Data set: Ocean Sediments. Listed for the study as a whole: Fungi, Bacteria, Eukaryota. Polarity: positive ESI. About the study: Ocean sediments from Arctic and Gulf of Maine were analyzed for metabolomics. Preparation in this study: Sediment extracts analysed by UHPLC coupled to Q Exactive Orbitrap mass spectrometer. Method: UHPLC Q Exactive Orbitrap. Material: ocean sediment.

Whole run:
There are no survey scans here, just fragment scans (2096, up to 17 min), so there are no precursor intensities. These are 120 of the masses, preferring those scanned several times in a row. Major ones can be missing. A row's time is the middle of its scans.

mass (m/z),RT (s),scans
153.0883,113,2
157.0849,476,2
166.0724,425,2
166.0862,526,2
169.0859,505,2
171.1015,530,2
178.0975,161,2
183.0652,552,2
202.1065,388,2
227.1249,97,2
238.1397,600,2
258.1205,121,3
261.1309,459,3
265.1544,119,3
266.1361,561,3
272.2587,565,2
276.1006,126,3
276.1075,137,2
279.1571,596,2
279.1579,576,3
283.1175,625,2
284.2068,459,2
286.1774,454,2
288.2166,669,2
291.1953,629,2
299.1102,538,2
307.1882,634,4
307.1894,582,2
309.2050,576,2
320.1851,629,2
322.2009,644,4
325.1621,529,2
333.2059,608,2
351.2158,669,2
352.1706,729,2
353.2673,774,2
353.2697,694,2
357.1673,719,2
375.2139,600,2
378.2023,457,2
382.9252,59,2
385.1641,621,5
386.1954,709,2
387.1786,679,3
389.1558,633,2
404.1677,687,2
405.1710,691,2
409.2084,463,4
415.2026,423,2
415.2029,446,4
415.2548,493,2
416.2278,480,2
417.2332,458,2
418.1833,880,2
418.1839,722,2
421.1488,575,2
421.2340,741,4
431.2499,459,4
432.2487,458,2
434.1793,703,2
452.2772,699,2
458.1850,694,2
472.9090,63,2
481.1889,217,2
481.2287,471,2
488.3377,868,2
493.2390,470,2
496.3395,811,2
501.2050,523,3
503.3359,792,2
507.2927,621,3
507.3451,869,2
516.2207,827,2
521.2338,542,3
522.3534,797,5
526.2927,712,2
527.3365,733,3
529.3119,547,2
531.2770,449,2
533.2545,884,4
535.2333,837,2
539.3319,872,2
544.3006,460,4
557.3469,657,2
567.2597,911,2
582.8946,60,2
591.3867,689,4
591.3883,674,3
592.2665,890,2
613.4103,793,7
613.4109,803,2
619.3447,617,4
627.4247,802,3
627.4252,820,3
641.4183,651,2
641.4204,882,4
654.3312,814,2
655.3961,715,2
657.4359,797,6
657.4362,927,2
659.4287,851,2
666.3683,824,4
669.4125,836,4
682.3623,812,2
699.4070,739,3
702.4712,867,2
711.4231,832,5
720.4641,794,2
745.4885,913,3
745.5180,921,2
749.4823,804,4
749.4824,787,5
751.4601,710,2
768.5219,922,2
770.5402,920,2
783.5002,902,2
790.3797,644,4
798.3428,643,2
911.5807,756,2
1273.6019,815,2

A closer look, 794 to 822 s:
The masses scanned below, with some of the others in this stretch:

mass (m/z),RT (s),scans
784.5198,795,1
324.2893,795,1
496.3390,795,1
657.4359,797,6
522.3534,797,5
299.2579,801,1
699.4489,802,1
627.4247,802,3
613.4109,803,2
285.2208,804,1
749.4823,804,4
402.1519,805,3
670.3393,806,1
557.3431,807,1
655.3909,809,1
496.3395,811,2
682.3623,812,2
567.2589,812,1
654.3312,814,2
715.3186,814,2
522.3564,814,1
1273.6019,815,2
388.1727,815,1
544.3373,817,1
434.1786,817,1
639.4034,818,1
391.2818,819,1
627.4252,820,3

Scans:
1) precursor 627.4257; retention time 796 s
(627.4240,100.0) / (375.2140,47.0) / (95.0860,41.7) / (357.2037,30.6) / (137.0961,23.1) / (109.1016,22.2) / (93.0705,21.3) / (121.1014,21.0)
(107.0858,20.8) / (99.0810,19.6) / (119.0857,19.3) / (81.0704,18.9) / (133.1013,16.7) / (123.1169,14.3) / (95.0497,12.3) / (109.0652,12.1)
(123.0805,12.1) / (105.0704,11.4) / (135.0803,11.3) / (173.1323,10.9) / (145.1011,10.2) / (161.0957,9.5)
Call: Fragments with one fitting formula: 173.1323 C13H17+, 145.1011 C11H13+, 137.0961 C9H13O+, 135.0803 C9H11O+, 133.1013 C10H13+, 123.1169 C9H15+, 123.0805 C8H11O+, 121.1014 C9H13+, 119.0857 C9H11+, 109.1016 C8H13+, 109.0652 C7H9O+, 107.0858 C8H11+, 105.0704 C8H9+, 99.0810 C6H11O+, 95.0860 C7H11+, 95.0497 C6H7O+, 93.0705 C7H9+, 81.0704 C6H9+.

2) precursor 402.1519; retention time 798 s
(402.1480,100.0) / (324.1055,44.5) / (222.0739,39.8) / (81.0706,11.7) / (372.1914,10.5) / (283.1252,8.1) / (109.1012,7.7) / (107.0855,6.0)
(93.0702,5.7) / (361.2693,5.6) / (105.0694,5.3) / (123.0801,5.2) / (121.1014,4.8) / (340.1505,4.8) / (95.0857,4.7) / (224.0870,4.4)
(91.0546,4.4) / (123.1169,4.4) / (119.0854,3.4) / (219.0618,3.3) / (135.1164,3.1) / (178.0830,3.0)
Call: Mass differences fit C6H6 to 324.1055. Fragments with one fitting formula: 123.1169 C9H15+, 121.1014 C9H13+, 119.0854 C9H11+, 109.1012 C8H13+, 107.0855 C8H11+, 95.0857 C7H11+, 93.0702 C7H9+, 91.0546 C7H7+.

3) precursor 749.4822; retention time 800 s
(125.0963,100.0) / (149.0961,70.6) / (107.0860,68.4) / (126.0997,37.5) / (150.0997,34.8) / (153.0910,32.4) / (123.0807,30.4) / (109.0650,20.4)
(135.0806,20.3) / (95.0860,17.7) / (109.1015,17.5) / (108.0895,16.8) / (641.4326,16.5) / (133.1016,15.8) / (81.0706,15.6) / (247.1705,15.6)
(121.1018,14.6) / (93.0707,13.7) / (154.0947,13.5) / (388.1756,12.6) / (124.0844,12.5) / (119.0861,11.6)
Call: The ion is C42H69O11+. A better scan would help confirm this. (p = 0.94).
Peaks:
247.1705 = C16H23O2+
153.0910 = C9H13O2+
149.0961 = C10H13O+
135.0806 = C9H11O+
133.1016 = C10H13+
125.0963 = C8H13O+
123.0807 = C8H11O+
121.1018 = C9H13+
119.0861 = C9H11+
109.1015 = C8H13+
109.0650 = C7H9O+
107.0860 = C8H11+
95.0860 = C7H11+
93.0707 = C7H9+
81.0706 = C6H9+

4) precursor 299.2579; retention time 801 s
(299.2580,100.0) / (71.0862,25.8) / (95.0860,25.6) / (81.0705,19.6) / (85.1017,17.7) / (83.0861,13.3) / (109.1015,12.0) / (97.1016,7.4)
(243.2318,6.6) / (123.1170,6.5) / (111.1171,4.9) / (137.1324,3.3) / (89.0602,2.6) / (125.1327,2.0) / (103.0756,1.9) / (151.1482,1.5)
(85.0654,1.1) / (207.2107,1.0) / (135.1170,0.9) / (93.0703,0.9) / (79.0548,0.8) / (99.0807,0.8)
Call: A weak lead: MG 15:0, C18H36O4, [M+H-H2O]+. (p = 0.56).
Peaks:
299.2580 = C18H35O3+ precursor
243.2318 = C15H31O2+ (C3H4O lost)
151.1482 = C11H19+
137.1324 = C10H17+
125.1327 = C9H17+
123.1170 = C9H15+
111.1171 = C8H15+
109.1015 = C8H13+
103.0756 = C5H11O2+
97.1016 = C7H13+
95.0860 = C7H11+
85.1017 = C6H13+
85.0654 = C5H9O+
83.0861 = C6H11+
81.0705 = C6H9+
71.0862 = C5H11+

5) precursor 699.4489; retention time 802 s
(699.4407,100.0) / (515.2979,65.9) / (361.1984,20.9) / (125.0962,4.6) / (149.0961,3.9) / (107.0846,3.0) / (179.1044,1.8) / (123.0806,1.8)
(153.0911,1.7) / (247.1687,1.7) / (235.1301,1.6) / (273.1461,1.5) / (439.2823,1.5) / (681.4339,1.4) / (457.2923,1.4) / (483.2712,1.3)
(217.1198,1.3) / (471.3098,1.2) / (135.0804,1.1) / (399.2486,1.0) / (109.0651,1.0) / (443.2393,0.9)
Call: Fragments with one fitting formula: 149.0961 C10H13O+, 125.0962 C8H13O+.

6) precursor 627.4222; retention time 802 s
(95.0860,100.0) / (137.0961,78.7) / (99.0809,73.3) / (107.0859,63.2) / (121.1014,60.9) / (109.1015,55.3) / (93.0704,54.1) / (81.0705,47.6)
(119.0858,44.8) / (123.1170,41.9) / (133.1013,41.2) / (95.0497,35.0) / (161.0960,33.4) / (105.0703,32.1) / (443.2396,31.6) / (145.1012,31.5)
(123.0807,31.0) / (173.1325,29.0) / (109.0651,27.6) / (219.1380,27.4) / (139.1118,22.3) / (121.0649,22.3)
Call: Fragments with one fitting formula: 173.1325 C13H17+, 161.0960 C11H13O+, 145.1012 C11H13+, 139.1118 C9H15O+, 137.0961 C9H13O+, 133.1013 C10H13+, 123.1170 C9H15+, 123.0807 C8H11O+, 121.1014 C9H13+, 121.0649 C8H9O+, 119.0858 C9H11+, 109.1015 C8H13+, 109.0651 C7H9O+, 107.0859 C8H11+, 105.0703 C8H9+, 99.0809 C6H11O+, 95.0860 C7H11+, 95.0497 C6H7O+, 93.0704 C7H9+, 81.0705 C6H9+. Formula candidates: C33H59N2O9+ 0.15.

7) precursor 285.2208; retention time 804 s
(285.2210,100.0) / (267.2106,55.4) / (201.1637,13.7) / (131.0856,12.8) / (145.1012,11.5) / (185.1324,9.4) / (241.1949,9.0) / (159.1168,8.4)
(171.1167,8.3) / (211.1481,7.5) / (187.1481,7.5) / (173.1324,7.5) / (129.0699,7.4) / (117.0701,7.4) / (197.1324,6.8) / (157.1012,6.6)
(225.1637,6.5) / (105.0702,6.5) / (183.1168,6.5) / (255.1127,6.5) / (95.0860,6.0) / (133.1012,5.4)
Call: The ion is C20H29O+. (p = 1.00).
Peaks:
285.2210 = C20H29O+ precursor
267.2106 = C20H27+ (H2O lost)
241.1949 = C18H25+ (C2H4O lost)
225.1637 = C17H21+ (C3H8O lost)
211.1481 = C16H19+ (C4H10O lost)
201.1637 = C15H21+ (C5H8O lost)
197.1324 = C15H17+ (C5H12O lost)
187.1481 = C14H19+ (C6H10O lost)
185.1324 = C14H17+
183.1168 = C14H15+
173.1324 = C13H17+
171.1167 = C13H15+
159.1168 = C12H15+
157.1012 = C12H13+
145.1012 = C11H13+
133.1012 = C10H13+
131.0856 = C10H11+
129.0699 = C10H9+
117.0701 = C9H9+
105.0702 = C8H9+
95.0860 = C7H11+

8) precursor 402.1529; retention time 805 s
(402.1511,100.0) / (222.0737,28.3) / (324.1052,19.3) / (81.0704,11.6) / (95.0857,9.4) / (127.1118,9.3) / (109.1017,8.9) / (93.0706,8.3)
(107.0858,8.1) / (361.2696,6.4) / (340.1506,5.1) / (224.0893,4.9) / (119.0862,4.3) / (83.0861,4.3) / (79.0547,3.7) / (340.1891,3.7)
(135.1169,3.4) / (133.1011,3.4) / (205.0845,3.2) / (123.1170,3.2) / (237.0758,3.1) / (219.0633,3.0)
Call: Fragments with one fitting formula: 135.1169 C10H15+, 133.1011 C10H13+, 127.1118 C8H15O+, 123.1170 C9H15+, 119.0862 C9H11+, 109.1017 C8H13+, 107.0858 C8H11+, 95.0857 C7H11+, 93.0706 C7H9+, 83.0861 C6H11+, 81.0704 C6H9+, 79.0547 C6H7+.

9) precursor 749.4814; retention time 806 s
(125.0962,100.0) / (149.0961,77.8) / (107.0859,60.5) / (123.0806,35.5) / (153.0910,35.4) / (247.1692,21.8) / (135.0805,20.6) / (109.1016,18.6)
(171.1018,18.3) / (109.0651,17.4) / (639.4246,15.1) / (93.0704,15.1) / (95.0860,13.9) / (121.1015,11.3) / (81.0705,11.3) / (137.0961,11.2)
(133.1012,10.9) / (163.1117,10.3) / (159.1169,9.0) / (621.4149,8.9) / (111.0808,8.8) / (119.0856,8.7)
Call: The ion is C42H69O11+. (p = 0.96).
Peaks:
621.4149 = C39H57O6+
247.1692 = C16H23O2+
171.1018 = C9H15O3+
163.1117 = C11H15O+
159.1169 = C12H15+
153.0910 = C9H13O2+
149.0961 = C10H13O+
137.0961 = C9H13O+
135.0805 = C9H11O+
133.1012 = C10H13+
125.0962 = C8H13O+
123.0806 = C8H11O+
121.1015 = C9H13+
119.0856 = C9H11+
111.0808 = C7H11O+
109.1016 = C8H13+
109.0651 = C7H9O+
107.0859 = C8H11+
95.0860 = C7H11+
93.0704 = C7H9+
81.0705 = C6H9+

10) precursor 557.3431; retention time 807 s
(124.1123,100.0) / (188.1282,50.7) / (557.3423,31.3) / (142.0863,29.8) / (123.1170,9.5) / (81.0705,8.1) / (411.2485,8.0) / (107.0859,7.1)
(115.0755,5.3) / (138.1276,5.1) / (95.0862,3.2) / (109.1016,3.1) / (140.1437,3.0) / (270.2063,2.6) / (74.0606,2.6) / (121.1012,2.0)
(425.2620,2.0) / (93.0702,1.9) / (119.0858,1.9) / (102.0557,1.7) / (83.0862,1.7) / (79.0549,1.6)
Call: Formula candidates: C28H49N2O9+ 0.57. If C28H49N2O9+: fragments: 188.1282 C9H18NO3+, 142.0863 C7H12NO2+, 138.1276 C9H16N+, 124.1123 C8H14N+, 123.1170 C9H15+, 115.0755 C6H11O2+, 107.0859 C8H11+, 81.0705 C6H9+.

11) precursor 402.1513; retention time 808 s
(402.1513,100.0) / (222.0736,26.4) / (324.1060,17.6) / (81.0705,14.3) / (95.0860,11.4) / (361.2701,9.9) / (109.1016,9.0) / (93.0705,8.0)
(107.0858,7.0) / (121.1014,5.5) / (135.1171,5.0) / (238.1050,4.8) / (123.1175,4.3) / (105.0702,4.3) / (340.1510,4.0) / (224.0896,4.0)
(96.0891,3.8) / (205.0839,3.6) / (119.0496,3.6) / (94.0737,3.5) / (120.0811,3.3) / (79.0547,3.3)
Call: Best ion formula, uncertain: C19H25NNaO7+. This ion alone may not settle the call. (p = 0.73).
Peaks:
402.1513 = C19H25NNaO7+ precursor
324.1060 = C13H19NNaO7+ (C6H6 lost)
238.1050 = C10H17NNaO4+
224.0896 = C9H15NNaO4+
222.0736 = C9H13NNaO4+
205.0839 = C10H14NaO3+
135.1171 = C10H15+
123.1175 = C9H15+
121.1014 = C9H13+
120.0811 = C8H10N+
119.0496 = C8H7O+
109.1016 = C8H13+
107.0858 = C8H11+
105.0702 = C8H9+
95.0860 = C7H11+
93.0705 = C7H9+
81.0705 = C6H9+
79.0547 = C6H7+

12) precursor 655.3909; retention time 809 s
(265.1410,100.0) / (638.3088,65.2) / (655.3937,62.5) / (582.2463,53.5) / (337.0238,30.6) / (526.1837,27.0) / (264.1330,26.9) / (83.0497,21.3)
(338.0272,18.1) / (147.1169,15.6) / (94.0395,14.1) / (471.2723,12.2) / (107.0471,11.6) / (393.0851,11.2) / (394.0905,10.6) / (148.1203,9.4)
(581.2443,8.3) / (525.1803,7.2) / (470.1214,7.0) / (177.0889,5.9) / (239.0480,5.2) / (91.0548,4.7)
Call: Fragments with one fitting formula: 147.1169 C11H15+, 83.0497 C5H7O+.

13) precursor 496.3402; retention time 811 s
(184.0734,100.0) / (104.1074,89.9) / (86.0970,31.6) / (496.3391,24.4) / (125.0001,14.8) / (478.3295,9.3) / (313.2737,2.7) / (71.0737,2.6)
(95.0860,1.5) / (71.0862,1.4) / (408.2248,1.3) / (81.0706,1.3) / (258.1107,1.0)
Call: lysophosphatidylcholine; LPC 16:0; C24H50NO7P; [M+H]+.
Peaks:
496.3391 = C24H51NO7P+ precursor
478.3295 = C24H49NO6P+ (H2O lost)
184.0734 = C5H15NO4P+
125.0001 = C2H6O4P+
104.1074 = C5H14NO+
86.0970 = C5H12N+

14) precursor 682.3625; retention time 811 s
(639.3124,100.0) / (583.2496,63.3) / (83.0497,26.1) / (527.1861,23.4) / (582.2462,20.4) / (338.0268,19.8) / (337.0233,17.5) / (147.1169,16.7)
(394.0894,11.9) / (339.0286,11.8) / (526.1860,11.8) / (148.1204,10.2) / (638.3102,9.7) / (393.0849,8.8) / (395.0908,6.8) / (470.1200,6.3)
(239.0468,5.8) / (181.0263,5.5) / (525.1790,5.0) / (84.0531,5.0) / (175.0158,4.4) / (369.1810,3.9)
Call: Fragments with one fitting formula: 147.1169 C11H15+, 83.0497 C5H7O+.

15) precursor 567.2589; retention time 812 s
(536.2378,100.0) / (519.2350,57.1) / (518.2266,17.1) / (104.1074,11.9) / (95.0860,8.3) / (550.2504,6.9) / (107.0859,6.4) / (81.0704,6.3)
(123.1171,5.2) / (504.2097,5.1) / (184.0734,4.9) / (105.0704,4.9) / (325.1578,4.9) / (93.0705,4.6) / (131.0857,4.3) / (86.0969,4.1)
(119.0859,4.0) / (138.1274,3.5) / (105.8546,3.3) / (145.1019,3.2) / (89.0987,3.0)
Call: Fragments with one fitting formula: 123.1171 C9H15+, 107.0859 C8H11+, 104.1074 C5H14NO+, 95.0860 C7H11+, 81.0704 C6H9+.

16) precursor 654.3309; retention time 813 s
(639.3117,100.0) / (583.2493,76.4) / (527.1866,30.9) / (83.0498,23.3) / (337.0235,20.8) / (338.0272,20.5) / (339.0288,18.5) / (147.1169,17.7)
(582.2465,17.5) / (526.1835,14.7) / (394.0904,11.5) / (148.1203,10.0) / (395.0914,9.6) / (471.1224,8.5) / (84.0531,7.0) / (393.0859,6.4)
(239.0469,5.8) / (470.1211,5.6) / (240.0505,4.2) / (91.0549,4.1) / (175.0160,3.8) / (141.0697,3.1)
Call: Best ion formula, uncertain: C33H54NO8P2+. A better scan would help confirm this. (p = 0.76).
Peaks:
639.3117 = C32H51NO8P2+•
393.0859 = C15H23O8P2+
338.0272 = C18H12O3P2+•
337.0235 = C11H15O8P2+
239.0469 = C11H12O4P+
147.1169 = C11H15+
91.0549 = C7H7+
83.0498 = C5H7O+

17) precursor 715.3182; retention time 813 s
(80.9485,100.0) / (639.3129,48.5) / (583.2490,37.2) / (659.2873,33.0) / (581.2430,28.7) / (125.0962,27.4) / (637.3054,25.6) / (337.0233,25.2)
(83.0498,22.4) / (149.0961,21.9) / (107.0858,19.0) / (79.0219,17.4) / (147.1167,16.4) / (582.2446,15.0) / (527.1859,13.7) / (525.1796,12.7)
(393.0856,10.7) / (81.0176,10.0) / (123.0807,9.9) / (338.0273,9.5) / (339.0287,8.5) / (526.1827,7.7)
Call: Fragments with one fitting formula: 149.0961 C10H13O+, 147.1167 C11H15+, 125.0962 C8H13O+, 123.0807 C8H11O+, 107.0858 C8H11+, 83.0498 C5H7O+.

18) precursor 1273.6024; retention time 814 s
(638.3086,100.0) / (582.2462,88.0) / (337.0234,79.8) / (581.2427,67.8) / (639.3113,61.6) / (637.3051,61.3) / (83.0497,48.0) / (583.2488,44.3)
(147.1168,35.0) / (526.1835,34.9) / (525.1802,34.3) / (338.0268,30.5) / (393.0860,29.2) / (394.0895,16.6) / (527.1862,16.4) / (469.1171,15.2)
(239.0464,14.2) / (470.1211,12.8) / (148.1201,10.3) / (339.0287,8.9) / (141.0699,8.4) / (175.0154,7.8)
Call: The ion at 637.3051 would be the monomer if this is a proton-bound dimer. Fragments with one fitting formula: 147.1168 C11H15+, 141.0699 C11H9+, 83.0497 C5H7O+.

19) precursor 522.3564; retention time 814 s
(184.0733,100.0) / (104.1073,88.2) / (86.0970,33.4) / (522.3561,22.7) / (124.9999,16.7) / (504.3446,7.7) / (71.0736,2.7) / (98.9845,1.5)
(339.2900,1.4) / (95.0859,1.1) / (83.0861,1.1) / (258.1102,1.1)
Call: [M+H]+ of LPC 18:1, C26H52NO7P (rule-based lipid annotation).
Peaks:
522.3561 = C26H53NO7P+ precursor
504.3446 = C26H51NO6P+ (H2O lost)
184.0733 = C5H15NO4P+
124.9999 = C2H6O4P+
104.1073 = C5H14NO+
86.0970 = C5H12N+

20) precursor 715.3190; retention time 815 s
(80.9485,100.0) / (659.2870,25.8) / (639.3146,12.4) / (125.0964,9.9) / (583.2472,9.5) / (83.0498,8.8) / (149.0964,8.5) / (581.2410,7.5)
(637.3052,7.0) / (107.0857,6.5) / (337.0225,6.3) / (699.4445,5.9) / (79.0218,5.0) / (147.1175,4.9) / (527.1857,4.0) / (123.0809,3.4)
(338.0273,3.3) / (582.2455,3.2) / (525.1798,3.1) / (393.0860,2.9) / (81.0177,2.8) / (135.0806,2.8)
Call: Fragments with one fitting formula: 149.0964 C10H13O+, 125.0964 C8H13O+, 107.0857 C8H11+, 83.0498 C5H7O+.

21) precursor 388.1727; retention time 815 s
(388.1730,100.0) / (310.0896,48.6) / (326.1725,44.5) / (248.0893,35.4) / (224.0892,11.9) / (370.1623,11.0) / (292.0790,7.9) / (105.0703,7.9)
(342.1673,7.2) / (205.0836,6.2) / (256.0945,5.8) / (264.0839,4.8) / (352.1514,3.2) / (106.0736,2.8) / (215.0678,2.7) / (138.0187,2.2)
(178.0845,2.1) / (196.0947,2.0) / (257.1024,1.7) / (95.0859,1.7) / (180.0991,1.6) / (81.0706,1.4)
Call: The ion is C19H27NNaO6+. (p = 0.97).
Peaks:
388.1730 = C19H27NNaO6+ precursor
370.1623 = C19H25NNaO5+ (H2O lost)
342.1673 = C18H25NNaO4+ (CH2O2 lost)
326.1725 = C18H25NNaO3+ (CH2O3 lost)
292.0790 = C12H15NNaO6+ (C7H12 lost)
264.0839 = C11H15NNaO5+
256.0945 = C13H15NNaO3+
248.0893 = C11H15NNaO4+
224.0892 = C9H15NNaO4+
215.0678 = C11H12NaO3+
205.0836 = C10H14NaO3+
196.0947 = C8H15NNaO3+
178.0845 = C8H13NNaO2+
138.0187 = C6H4NO3+
105.0703 = C8H9+

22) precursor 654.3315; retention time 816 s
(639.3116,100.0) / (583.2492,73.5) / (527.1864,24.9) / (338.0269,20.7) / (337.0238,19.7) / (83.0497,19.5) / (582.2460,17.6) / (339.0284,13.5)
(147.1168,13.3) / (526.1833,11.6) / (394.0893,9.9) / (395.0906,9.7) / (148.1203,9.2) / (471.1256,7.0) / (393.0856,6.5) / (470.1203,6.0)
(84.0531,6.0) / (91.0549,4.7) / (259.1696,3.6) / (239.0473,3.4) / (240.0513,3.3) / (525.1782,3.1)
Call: Best ion formula, uncertain: C33H54NO8P2+. A better scan would help confirm this. (p = 0.76).
Peaks:
639.3116 = C32H51NO8P2+•
339.0284 = C10H15NO8P2+•
338.0269 = C18H12O3P2+•
337.0238 = C11H15O8P2+
147.1168 = C11H15+
91.0549 = C7H7+
83.0497 = C5H7O+

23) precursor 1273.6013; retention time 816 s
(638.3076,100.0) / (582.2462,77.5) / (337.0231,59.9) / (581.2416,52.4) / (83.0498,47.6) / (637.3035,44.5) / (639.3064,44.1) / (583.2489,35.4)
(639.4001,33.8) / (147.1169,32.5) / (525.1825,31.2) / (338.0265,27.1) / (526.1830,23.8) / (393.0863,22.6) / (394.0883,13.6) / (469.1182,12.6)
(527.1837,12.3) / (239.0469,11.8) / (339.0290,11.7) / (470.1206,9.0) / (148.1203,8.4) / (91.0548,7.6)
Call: Fragments with one fitting formula: 147.1169 C11H15+, 91.0548 C7H7+, 83.0498 C5H7O+.

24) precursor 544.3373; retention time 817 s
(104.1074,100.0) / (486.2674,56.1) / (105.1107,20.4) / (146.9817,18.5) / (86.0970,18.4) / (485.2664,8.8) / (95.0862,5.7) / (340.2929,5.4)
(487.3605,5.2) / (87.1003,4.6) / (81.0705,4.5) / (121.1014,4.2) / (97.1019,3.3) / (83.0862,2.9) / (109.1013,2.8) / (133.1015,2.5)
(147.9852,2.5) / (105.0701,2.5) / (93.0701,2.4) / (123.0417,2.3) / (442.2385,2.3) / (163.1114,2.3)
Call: Appears at about the same time as scan 19, and the two masses fit one molecule, C26H52NO7P, as [M+H]+ there and [M+Na]+ here. That would make the ion C26H52NNaO7P+.
Peaks:
485.2664 = C23H43NaO7P+ (C3H9N lost)
146.9817 = C2H5NaO4P+
121.1014 = C9H13+
104.1074 = C5H14NO+
95.0862 = C7H11+
86.0970 = C5H12N+
81.0705 = C6H9+

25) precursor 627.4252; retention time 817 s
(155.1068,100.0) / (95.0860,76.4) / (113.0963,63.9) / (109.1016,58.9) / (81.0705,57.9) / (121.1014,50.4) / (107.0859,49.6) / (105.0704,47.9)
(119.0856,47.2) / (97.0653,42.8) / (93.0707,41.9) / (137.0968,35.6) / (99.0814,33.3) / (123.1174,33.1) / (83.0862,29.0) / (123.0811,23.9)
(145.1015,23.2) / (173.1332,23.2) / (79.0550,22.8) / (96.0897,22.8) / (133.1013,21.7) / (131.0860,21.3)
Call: Best ion formula, uncertain: C38H59O7+. (p = 0.59).
Peaks:
173.1332 = C13H17+
155.1068 = C9H15O2+
145.1015 = C11H13+
137.0968 = C9H13O+
133.1013 = C10H13+
131.0860 = C10H11+
123.1174 = C9H15+
123.0811 = C8H11O+
121.1014 = C9H13+
119.0856 = C9H11+
113.0963 = C7H13O+
109.1016 = C8H13+
107.0859 = C8H11+
105.0704 = C8H9+
99.0814 = C6H11O+
97.0653 = C6H9O+
95.0860 = C7H11+
93.0707 = C7H9+
83.0862 = C6H11+
81.0705 = C6H9+
79.0550 = C6H7+

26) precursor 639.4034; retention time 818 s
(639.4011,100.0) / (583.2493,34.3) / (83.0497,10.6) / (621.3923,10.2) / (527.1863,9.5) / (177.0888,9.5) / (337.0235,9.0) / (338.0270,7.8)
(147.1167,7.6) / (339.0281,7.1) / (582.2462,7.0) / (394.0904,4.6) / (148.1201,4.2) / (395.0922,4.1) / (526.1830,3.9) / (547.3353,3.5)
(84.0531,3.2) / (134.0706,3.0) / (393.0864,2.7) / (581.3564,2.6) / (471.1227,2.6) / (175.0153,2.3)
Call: Fragments with one fitting formula: 147.1167 C11H15+, 83.0497 C5H7O+.

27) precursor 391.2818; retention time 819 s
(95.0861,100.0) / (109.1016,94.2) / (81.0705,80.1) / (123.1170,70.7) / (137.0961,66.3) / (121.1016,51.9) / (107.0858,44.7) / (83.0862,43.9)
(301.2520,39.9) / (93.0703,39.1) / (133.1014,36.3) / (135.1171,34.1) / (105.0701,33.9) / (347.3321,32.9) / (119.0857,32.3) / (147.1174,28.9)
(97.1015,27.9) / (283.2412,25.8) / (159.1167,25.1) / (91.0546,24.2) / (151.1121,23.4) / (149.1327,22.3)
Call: Fragments with one fitting formula: 159.1167 C12H15+, 151.1121 C10H15O+, 149.1327 C11H17+, 147.1174 C11H15+, 137.0961 C9H13O+, 135.1171 C10H15+, 133.1014 C10H13+, 123.1170 C9H15+, 121.1016 C9H13+, 119.0857 C9H11+, 109.1016 C8H13+, 107.0858 C8H11+, 105.0701 C8H9+, 97.1015 C7H13+, 95.0861 C7H11+, 93.0703 C7H9+, 91.0546 C7H7+, 83.0862 C6H11+, 81.0705 C6H9+. Often a marker: 91.0546 (benzyl or tropylium); isomers are possible. Formula candidates: C22H40NaO4+ 0.10.

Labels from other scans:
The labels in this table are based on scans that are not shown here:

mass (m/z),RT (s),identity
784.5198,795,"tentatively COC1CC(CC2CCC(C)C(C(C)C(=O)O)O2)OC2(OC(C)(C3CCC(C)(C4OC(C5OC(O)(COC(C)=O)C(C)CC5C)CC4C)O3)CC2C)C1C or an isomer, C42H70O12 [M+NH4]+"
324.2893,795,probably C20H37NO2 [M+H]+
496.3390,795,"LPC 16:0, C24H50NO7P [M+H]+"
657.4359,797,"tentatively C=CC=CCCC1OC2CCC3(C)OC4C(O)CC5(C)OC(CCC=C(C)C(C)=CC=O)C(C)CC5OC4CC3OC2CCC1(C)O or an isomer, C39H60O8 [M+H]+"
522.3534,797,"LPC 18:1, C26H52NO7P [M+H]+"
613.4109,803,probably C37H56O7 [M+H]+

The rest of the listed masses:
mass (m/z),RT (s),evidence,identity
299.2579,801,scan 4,"tentatively MG 15:0, C18H36O4 [M+H-H2O]+"
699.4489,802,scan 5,unlabelled
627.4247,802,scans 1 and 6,unlabelled
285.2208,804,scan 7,C20H29O+
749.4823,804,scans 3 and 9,probably C42H69O11+
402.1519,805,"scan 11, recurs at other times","tentatively C19H25NNaO7+ (perhaps background, or a peak's tail)"
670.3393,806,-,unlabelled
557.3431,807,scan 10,unlabelled
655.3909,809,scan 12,unlabelled
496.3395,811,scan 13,"LPC 16:0, C24H50NO7P [M+H]+"
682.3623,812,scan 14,unlabelled
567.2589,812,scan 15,unlabelled
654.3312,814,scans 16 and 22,tentatively C33H54NO8P2+
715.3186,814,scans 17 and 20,unlabelled
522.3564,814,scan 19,"LPC 18:1, C26H52NO7P [M+H]+"
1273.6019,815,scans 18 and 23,unlabelled
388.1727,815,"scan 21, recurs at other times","C19H27NNaO6+ (perhaps background, or a peak's tail)"
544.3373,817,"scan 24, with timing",probably [M+Na]+ of the molecule that gives 522.3564 (LPC 18:1)
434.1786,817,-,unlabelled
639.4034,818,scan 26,unlabelled
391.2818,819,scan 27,unlabelled
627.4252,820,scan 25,tentatively C38H59O7+

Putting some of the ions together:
- At 814 s, 2 masses probably come from one molecule, LPC 18:1 (C26H52NO7P): 522.3564 [M+H]+ and 544.3373 [M+Na]+.